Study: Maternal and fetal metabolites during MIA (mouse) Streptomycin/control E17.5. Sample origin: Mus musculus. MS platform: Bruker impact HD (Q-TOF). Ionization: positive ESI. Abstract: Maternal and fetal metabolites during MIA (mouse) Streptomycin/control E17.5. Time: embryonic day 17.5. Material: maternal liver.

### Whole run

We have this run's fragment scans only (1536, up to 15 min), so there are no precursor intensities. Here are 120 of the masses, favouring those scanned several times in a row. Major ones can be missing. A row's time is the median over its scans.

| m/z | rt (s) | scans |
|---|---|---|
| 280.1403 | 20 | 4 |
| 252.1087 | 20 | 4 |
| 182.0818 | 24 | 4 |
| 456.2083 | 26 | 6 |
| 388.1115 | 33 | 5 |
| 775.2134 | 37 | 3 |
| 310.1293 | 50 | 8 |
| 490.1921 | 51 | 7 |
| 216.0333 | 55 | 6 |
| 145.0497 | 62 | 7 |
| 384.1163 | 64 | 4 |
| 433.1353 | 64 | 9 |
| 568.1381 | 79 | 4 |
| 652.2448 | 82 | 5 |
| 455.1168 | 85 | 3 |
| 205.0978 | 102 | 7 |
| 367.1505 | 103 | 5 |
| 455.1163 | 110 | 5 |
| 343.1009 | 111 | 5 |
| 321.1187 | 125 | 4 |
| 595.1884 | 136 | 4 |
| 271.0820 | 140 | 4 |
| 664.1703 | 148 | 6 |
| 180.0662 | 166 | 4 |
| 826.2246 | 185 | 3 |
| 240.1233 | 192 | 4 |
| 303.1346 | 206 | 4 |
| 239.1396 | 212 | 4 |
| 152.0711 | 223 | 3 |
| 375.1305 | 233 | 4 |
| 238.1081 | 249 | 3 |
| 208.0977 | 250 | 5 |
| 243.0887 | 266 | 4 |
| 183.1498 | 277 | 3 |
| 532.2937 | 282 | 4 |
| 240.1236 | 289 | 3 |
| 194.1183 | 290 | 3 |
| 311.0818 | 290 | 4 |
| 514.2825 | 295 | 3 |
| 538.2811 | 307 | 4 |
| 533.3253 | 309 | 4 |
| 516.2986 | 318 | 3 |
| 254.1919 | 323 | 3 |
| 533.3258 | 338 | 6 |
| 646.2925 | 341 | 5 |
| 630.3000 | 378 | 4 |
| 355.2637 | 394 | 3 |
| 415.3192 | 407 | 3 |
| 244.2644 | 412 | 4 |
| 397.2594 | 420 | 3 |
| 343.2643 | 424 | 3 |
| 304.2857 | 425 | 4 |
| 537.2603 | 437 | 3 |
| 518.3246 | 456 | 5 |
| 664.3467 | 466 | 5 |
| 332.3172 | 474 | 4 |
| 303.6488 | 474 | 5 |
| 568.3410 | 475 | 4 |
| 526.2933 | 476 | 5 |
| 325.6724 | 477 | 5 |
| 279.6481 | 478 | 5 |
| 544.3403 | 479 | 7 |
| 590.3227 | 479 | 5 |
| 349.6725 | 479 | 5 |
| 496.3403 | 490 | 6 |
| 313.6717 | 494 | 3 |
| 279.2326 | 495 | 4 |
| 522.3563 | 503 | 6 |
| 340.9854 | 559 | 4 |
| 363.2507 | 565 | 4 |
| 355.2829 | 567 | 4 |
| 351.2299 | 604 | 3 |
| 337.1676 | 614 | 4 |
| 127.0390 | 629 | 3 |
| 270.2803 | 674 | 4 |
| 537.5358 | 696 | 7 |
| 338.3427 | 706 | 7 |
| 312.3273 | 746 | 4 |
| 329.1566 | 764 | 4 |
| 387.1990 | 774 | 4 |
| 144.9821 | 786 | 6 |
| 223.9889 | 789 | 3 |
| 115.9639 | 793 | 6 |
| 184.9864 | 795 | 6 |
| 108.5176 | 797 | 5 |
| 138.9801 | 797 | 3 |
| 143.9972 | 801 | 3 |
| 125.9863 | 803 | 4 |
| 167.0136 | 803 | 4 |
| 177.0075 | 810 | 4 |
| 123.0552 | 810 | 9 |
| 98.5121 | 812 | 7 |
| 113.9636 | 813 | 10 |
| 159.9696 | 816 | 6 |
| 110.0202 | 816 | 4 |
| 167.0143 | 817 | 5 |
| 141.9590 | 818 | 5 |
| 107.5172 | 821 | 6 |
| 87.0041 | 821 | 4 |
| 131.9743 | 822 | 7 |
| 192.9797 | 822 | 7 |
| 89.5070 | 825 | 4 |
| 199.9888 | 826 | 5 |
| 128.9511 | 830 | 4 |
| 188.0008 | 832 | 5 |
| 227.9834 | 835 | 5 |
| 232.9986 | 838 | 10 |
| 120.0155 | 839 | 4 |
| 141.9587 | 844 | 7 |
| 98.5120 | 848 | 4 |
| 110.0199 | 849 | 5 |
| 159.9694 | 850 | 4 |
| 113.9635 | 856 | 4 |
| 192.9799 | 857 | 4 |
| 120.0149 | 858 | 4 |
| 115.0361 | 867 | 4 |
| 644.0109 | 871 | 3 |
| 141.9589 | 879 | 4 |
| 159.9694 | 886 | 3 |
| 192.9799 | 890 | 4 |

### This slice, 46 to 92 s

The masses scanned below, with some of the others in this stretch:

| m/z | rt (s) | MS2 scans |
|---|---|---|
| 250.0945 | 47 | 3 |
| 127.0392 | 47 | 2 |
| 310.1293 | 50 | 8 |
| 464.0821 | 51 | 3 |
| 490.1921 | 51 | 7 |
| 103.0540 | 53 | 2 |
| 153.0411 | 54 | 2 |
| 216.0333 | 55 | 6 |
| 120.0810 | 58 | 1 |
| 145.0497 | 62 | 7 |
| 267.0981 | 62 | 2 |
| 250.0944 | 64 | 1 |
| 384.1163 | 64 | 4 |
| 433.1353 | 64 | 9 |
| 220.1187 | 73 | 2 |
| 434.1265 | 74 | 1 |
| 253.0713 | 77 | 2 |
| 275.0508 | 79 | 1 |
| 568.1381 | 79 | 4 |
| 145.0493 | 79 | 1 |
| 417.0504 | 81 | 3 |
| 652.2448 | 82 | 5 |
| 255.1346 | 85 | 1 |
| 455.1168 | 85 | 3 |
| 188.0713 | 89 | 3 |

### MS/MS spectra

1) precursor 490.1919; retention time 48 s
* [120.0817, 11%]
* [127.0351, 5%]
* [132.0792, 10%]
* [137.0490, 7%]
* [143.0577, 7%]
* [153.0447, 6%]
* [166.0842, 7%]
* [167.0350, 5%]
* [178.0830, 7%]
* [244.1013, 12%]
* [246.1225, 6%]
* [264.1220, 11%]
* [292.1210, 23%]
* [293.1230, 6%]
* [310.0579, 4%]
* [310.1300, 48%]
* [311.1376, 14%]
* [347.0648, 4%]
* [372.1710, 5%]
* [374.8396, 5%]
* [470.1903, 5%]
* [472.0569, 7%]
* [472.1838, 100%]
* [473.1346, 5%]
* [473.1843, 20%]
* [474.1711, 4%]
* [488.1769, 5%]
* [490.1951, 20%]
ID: Ion C21H32NO12+, likely [M+H]+ of C21H31NO12; structure open.
Peaks:
- 120.0817 C8H10N+
- 167.0350 C8H7O4+
- 244.1013 C7H18NO8+
- 264.1220 C14H18NO4+
- 292.1210 C15H18NO5+
- 310.1300 C15H20NO6+
- 472.1838 C21H30NO11+
- 490.1951 C21H32NO12+ precursor

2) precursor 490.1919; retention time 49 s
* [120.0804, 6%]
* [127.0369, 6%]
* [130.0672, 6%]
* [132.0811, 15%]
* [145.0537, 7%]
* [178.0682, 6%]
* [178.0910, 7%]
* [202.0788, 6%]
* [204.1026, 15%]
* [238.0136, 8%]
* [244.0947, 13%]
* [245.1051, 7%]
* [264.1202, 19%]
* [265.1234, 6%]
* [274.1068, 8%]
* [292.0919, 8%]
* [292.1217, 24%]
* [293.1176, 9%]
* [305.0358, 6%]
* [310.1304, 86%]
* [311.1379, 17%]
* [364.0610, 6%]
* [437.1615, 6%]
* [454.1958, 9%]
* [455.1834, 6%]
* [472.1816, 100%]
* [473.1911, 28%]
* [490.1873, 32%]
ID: Ion C21H32NO12+, likely [M+H]+ of C21H31NO12; structure open.
Peaks:
- 120.0804 C8H10N+
- 132.0811 C9H10N+
- 204.1026 C12H14NO2+
- 293.1176 C19H17O3+
- 310.1304 C15H20NO6+
- 472.1816 C21H30NO11+
- 490.1873 C21H32NO12+ precursor

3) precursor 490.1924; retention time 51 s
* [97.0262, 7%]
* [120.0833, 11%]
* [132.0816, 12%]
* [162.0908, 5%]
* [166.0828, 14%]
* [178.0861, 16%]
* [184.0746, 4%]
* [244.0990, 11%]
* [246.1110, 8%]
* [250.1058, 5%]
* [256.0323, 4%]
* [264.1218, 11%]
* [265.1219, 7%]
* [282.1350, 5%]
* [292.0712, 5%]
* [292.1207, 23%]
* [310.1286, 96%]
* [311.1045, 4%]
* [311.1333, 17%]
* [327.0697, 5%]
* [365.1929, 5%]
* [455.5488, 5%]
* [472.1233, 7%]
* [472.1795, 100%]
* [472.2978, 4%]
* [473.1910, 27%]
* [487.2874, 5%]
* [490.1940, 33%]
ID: Ion C21H32NO12+, likely [M+H]+ of C21H31NO12; structure open.
Peaks:
- 132.0816 C9H10N+
- 162.0908 C10H12NO+
- 178.0861 C10H12NO2+
- 244.0990 C14H14NO3+
- 256.0323 C6H10NO10+
- 264.1218 C14H18NO4+
- 265.1219 C18H17O2+
- 282.1350 C14H20NO5+
- 292.1207 C15H18NO5+
- 310.1286 C15H20NO6+
- 327.0697 C14H15O9+
- 472.1795 C21H30NO11+
- 490.1940 C21H32NO12+ precursor

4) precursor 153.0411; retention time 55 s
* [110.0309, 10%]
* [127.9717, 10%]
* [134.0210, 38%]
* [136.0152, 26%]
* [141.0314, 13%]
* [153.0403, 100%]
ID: Ion formula probably C5H5N4O2+. This scan alone may not settle the call.

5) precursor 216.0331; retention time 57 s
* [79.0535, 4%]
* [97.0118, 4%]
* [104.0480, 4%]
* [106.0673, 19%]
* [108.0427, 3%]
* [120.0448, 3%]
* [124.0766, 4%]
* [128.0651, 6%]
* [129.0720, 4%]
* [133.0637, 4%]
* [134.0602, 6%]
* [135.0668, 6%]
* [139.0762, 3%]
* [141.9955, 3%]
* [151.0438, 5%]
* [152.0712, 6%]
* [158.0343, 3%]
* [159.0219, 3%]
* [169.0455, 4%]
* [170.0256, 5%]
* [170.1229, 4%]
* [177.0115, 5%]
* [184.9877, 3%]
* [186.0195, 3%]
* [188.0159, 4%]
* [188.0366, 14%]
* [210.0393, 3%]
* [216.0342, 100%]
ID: Ion formula probably C8H10NO4S+.

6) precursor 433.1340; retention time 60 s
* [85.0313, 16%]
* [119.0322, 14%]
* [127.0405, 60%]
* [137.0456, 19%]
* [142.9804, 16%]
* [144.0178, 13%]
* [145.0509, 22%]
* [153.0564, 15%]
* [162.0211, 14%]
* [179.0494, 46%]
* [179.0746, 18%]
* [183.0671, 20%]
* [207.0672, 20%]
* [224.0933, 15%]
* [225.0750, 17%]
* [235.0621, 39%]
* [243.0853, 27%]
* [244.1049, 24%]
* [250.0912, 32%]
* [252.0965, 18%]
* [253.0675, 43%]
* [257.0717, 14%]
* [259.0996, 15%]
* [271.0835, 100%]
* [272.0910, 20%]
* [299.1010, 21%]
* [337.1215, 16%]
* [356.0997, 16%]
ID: Ion formula probably C18H25O12+.

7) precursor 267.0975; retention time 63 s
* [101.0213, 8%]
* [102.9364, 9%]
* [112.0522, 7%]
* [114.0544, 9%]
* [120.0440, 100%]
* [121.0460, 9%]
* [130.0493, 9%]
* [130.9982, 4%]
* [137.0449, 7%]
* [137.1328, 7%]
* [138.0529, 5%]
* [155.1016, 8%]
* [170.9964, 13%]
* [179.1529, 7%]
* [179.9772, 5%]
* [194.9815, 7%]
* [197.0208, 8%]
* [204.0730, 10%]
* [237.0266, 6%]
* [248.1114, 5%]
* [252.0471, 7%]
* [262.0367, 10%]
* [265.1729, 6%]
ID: [M+H]+ of C12H14N2O5; a weak lead is Aminobenzoyl-glutamate, Nc1ccc(C(=O)NC(CCC(=O)O)C(=O)O)cc1 or something close to it.
Peaks:
- 114.0544 C5H8NO2+
- 120.0440 C7H6NO+
- 130.0493 C5H8NO3+
- 130.9982 C4H3O5+
- 137.0449 C4H9O5+
- 197.0208 C7H5N2O5+
Structure candidates for C12H14N2O5 [M+H]+, most likely first:
- Aminobenzoyl-glutamate, Nc1ccc(C(=O)NC(CCC(=O)O)C(=O)O)cc1 0.39
- other 0.61

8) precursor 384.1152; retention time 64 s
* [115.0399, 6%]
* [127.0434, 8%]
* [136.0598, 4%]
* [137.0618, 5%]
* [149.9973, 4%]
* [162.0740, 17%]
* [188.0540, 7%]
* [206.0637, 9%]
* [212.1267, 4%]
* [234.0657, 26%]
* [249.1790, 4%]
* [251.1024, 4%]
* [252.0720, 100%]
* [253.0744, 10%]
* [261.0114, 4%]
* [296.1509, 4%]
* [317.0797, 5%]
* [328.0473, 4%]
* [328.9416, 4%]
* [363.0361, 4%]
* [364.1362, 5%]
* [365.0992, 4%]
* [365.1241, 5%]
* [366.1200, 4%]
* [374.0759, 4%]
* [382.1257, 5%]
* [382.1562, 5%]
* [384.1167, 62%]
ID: Tentative: S-N6-succinyladenosine (C14H17N5O8, [M+H]+), O=C(O)CC(Nc1ncnc2c1ncn2C1OC(CO)C(O)C1O)C(=O)O, or a close isomer. Compound class: Nucleosides, nucleotides, and analogues / Purine nucleosides.
Peaks:
- 136.0598 C4H10NO4+
- 384.1167 C14H18N5O8+ precursor

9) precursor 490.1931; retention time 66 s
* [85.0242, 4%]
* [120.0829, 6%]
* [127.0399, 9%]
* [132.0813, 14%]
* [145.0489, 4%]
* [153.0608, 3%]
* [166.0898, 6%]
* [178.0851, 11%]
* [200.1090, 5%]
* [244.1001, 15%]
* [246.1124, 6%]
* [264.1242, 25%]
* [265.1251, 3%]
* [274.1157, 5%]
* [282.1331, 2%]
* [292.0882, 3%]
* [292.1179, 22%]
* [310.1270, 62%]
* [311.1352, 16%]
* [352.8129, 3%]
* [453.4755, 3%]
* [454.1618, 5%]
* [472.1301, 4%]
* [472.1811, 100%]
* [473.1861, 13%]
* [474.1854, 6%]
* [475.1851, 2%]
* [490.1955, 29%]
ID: Ion C21H32NO12+, likely [M+H]+ of C21H31NO12; structure open.
Peaks:
- 127.0399 C6H7O3+
- 132.0813 C9H10N+
- 145.0489 C6H9O4+
- 200.1090 C13H14NO+
- 246.1124 C14H16NO3+
- 264.1242 C14H18NO4+
- 274.1157 C8H20NO9+
- 292.1179 C15H18NO5+
- 311.1352 C12H23O9+
- 472.1811 C21H30NO11+
- 490.1955 C21H32NO12+ precursor

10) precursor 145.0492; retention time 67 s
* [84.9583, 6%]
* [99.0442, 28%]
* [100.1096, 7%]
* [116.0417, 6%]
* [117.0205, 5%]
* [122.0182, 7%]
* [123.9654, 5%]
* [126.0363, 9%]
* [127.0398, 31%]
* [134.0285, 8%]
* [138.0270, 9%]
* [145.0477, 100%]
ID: Neutral losses: H2O to 127.0398, CH2O2 to 99.0442.

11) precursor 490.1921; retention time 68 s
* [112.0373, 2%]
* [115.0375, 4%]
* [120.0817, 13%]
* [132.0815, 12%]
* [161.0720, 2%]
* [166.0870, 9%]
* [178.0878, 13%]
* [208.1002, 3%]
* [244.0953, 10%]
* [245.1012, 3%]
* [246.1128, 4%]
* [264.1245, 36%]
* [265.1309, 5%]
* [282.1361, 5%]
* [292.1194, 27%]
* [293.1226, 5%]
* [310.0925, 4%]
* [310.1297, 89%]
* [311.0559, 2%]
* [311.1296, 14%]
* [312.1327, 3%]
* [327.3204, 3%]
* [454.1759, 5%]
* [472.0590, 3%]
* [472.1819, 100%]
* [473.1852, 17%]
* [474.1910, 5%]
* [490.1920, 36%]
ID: Ion C21H32NO12+, likely [M+H]+ of C21H31NO12; structure open.
Peaks:
- 120.0817 C8H10N+
- 132.0815 C9H10N+
- 166.0870 C9H12NO2+
- 178.0878 C10H12NO2+
- 246.1128 C14H16NO3+
- 264.1245 C14H18NO4+
- 282.1361 C14H20NO5+
- 292.1194 C15H18NO5+
- 310.1297 C15H20NO6+
- 311.1296 C19H19O4+
- 472.1819 C21H30NO11+
- 490.1920 C21H32NO12+ precursor

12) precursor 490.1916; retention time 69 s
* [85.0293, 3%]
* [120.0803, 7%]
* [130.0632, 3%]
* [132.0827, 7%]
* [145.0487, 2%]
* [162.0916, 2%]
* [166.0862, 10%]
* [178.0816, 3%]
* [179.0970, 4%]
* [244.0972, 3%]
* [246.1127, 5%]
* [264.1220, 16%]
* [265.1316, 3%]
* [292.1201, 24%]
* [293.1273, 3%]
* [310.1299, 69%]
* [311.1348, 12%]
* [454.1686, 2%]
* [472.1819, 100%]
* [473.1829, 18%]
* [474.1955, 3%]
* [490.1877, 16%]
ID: Ion C21H32NO12+, likely [M+H]+ of C21H31NO12; structure open.
Peaks:
- 120.0803 C8H10N+
- 166.0862 C9H12NO2+
- 246.1127 C14H16NO3+
- 264.1220 C14H18NO4+
- 292.1201 C15H18NO5+
- 310.1299 C15H20NO6+
- 472.1819 C21H30NO11+
- 490.1877 C21H32NO12+ precursor

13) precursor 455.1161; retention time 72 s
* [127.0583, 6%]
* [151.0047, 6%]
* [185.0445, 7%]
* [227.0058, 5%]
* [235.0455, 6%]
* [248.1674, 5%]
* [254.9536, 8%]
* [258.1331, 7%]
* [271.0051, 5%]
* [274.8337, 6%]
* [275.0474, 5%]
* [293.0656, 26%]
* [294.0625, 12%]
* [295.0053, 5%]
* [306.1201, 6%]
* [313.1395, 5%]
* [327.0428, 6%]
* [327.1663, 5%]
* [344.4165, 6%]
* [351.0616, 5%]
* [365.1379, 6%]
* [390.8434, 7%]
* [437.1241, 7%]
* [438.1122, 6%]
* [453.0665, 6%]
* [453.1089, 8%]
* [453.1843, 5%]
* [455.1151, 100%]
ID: Composition C18H24NaO12+; not identified further. Another ion of the same compound would help confirm this.

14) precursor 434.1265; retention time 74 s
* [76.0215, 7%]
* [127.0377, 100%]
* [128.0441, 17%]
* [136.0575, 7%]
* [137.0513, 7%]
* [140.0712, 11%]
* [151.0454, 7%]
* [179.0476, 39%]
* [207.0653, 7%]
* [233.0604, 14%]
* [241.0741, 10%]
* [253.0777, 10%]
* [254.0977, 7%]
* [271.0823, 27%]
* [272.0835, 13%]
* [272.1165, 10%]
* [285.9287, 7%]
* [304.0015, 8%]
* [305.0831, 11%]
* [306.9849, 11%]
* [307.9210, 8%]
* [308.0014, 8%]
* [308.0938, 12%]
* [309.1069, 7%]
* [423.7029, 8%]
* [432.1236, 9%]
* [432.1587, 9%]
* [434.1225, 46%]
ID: Neutral losses: C5H7NO3 to 305.0831.

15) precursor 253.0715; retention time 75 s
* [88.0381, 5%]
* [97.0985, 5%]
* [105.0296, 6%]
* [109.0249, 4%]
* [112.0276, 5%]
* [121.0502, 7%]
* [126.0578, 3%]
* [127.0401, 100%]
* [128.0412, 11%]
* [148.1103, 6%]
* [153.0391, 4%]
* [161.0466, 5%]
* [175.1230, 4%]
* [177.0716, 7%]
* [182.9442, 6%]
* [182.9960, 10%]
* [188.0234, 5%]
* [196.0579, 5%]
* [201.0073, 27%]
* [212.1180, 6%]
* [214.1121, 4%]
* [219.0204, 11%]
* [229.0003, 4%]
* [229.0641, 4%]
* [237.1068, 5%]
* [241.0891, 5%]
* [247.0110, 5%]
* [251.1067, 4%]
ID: Ion formula probably C12H13O6+.
Peaks:
- 121.0502 C4H9O4+
- 127.0401 C6H7O3+
- 153.0391 C4H9O6+

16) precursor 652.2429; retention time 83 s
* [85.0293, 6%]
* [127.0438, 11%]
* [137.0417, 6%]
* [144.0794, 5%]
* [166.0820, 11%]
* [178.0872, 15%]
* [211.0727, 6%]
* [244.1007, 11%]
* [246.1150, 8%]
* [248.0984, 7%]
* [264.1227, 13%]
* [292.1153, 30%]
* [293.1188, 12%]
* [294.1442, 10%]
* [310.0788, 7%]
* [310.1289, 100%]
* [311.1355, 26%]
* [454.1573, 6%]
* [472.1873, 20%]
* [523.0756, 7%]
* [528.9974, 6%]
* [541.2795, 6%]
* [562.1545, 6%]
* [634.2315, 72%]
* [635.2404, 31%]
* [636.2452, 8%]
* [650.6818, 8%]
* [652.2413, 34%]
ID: Ion formula probably C27H42NO17+.
Peaks:
- 85.0293 C4H5O2+
- 178.0872 C10H12NO2+
- 246.1150 C14H16NO3+
- 264.1227 C14H18NO4+
- 310.0788 C10H16NO10+
- 310.1289 C15H20NO6+
- 311.1355 C12H23O9+
- 454.1573 C17H28NO13+
- 634.2315 C27H40NO16+
- 652.2413 C27H42NO17+ precursor

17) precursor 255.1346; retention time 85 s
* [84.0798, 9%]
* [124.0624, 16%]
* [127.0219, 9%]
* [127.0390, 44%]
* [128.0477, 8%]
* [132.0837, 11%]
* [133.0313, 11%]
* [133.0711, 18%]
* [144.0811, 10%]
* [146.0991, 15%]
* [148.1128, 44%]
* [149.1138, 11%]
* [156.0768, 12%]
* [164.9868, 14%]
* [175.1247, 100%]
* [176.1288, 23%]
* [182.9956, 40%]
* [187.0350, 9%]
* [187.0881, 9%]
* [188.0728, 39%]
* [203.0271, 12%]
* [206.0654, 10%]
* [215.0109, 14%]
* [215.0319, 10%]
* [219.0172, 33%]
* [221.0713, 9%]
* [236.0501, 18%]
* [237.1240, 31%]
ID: Ion C12H19N2O4+, likely [M+H]+ of C12H18N2O4; structure open.

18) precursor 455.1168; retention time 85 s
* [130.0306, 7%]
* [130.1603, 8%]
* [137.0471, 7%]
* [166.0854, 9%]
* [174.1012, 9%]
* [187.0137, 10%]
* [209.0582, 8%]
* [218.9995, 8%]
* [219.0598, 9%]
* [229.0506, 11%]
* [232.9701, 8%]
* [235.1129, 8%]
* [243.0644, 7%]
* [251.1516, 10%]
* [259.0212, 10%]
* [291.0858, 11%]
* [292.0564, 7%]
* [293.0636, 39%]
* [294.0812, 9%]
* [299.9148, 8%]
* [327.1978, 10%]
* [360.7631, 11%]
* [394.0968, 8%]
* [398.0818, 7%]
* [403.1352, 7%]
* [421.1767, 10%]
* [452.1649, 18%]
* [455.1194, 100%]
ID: Ion formula probably C18H24NaO12+.

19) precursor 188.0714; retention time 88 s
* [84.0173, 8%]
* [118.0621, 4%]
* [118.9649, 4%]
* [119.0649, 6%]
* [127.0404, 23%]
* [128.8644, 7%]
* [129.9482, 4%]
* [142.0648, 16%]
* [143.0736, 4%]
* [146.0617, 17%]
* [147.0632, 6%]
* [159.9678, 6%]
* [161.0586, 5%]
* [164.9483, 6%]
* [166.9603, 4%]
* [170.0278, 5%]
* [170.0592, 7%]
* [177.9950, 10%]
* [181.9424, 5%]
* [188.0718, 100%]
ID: Composition C11H10NO2+; not identified further.

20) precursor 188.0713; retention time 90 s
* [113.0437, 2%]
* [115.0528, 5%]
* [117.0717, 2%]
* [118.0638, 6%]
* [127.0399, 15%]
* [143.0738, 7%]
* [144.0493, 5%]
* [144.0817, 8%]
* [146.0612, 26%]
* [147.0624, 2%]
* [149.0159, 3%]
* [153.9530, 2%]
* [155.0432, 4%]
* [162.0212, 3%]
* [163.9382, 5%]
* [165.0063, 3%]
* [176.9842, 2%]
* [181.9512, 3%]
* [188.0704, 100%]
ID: Composition C11H10NO2+; not identified further.

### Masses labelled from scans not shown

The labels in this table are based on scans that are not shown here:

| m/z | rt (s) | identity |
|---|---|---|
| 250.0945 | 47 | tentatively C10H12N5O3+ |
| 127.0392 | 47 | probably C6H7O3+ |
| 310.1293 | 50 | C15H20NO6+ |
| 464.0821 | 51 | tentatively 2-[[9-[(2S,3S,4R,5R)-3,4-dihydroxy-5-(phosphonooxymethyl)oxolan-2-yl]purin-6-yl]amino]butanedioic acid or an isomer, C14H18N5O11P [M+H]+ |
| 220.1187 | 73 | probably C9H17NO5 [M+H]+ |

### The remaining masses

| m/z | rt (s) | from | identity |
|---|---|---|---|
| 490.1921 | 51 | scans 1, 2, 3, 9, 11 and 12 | probably C21H31NO12 [M+H]+ |
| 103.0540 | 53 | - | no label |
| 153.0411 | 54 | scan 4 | tentatively C5H5N4O2+ |
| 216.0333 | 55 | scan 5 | tentatively C8H10NO4S+ |
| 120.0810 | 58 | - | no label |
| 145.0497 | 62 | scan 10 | no label |
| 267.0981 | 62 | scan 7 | tentatively Aminobenzoyl-glutamate or an isomer, C12H14N2O5 [M+H]+ |
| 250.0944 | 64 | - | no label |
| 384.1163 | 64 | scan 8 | tentatively S-N6-succinyladenosine or an isomer, C14H17N5O8 [M+H]+ |
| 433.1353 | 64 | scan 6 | tentatively C18H25O12+ |
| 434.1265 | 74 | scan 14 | no label |
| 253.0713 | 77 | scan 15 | tentatively C12H13O6+ |
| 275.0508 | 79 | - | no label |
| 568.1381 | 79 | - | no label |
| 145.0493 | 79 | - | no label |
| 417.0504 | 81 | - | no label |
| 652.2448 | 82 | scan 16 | tentatively C27H42NO17+ |
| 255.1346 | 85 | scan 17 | probably C12H18N2O4 [M+H]+ |
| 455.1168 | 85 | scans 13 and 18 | probably C18H24NaO12+ |
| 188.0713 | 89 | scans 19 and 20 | probably C11H10NO2+ |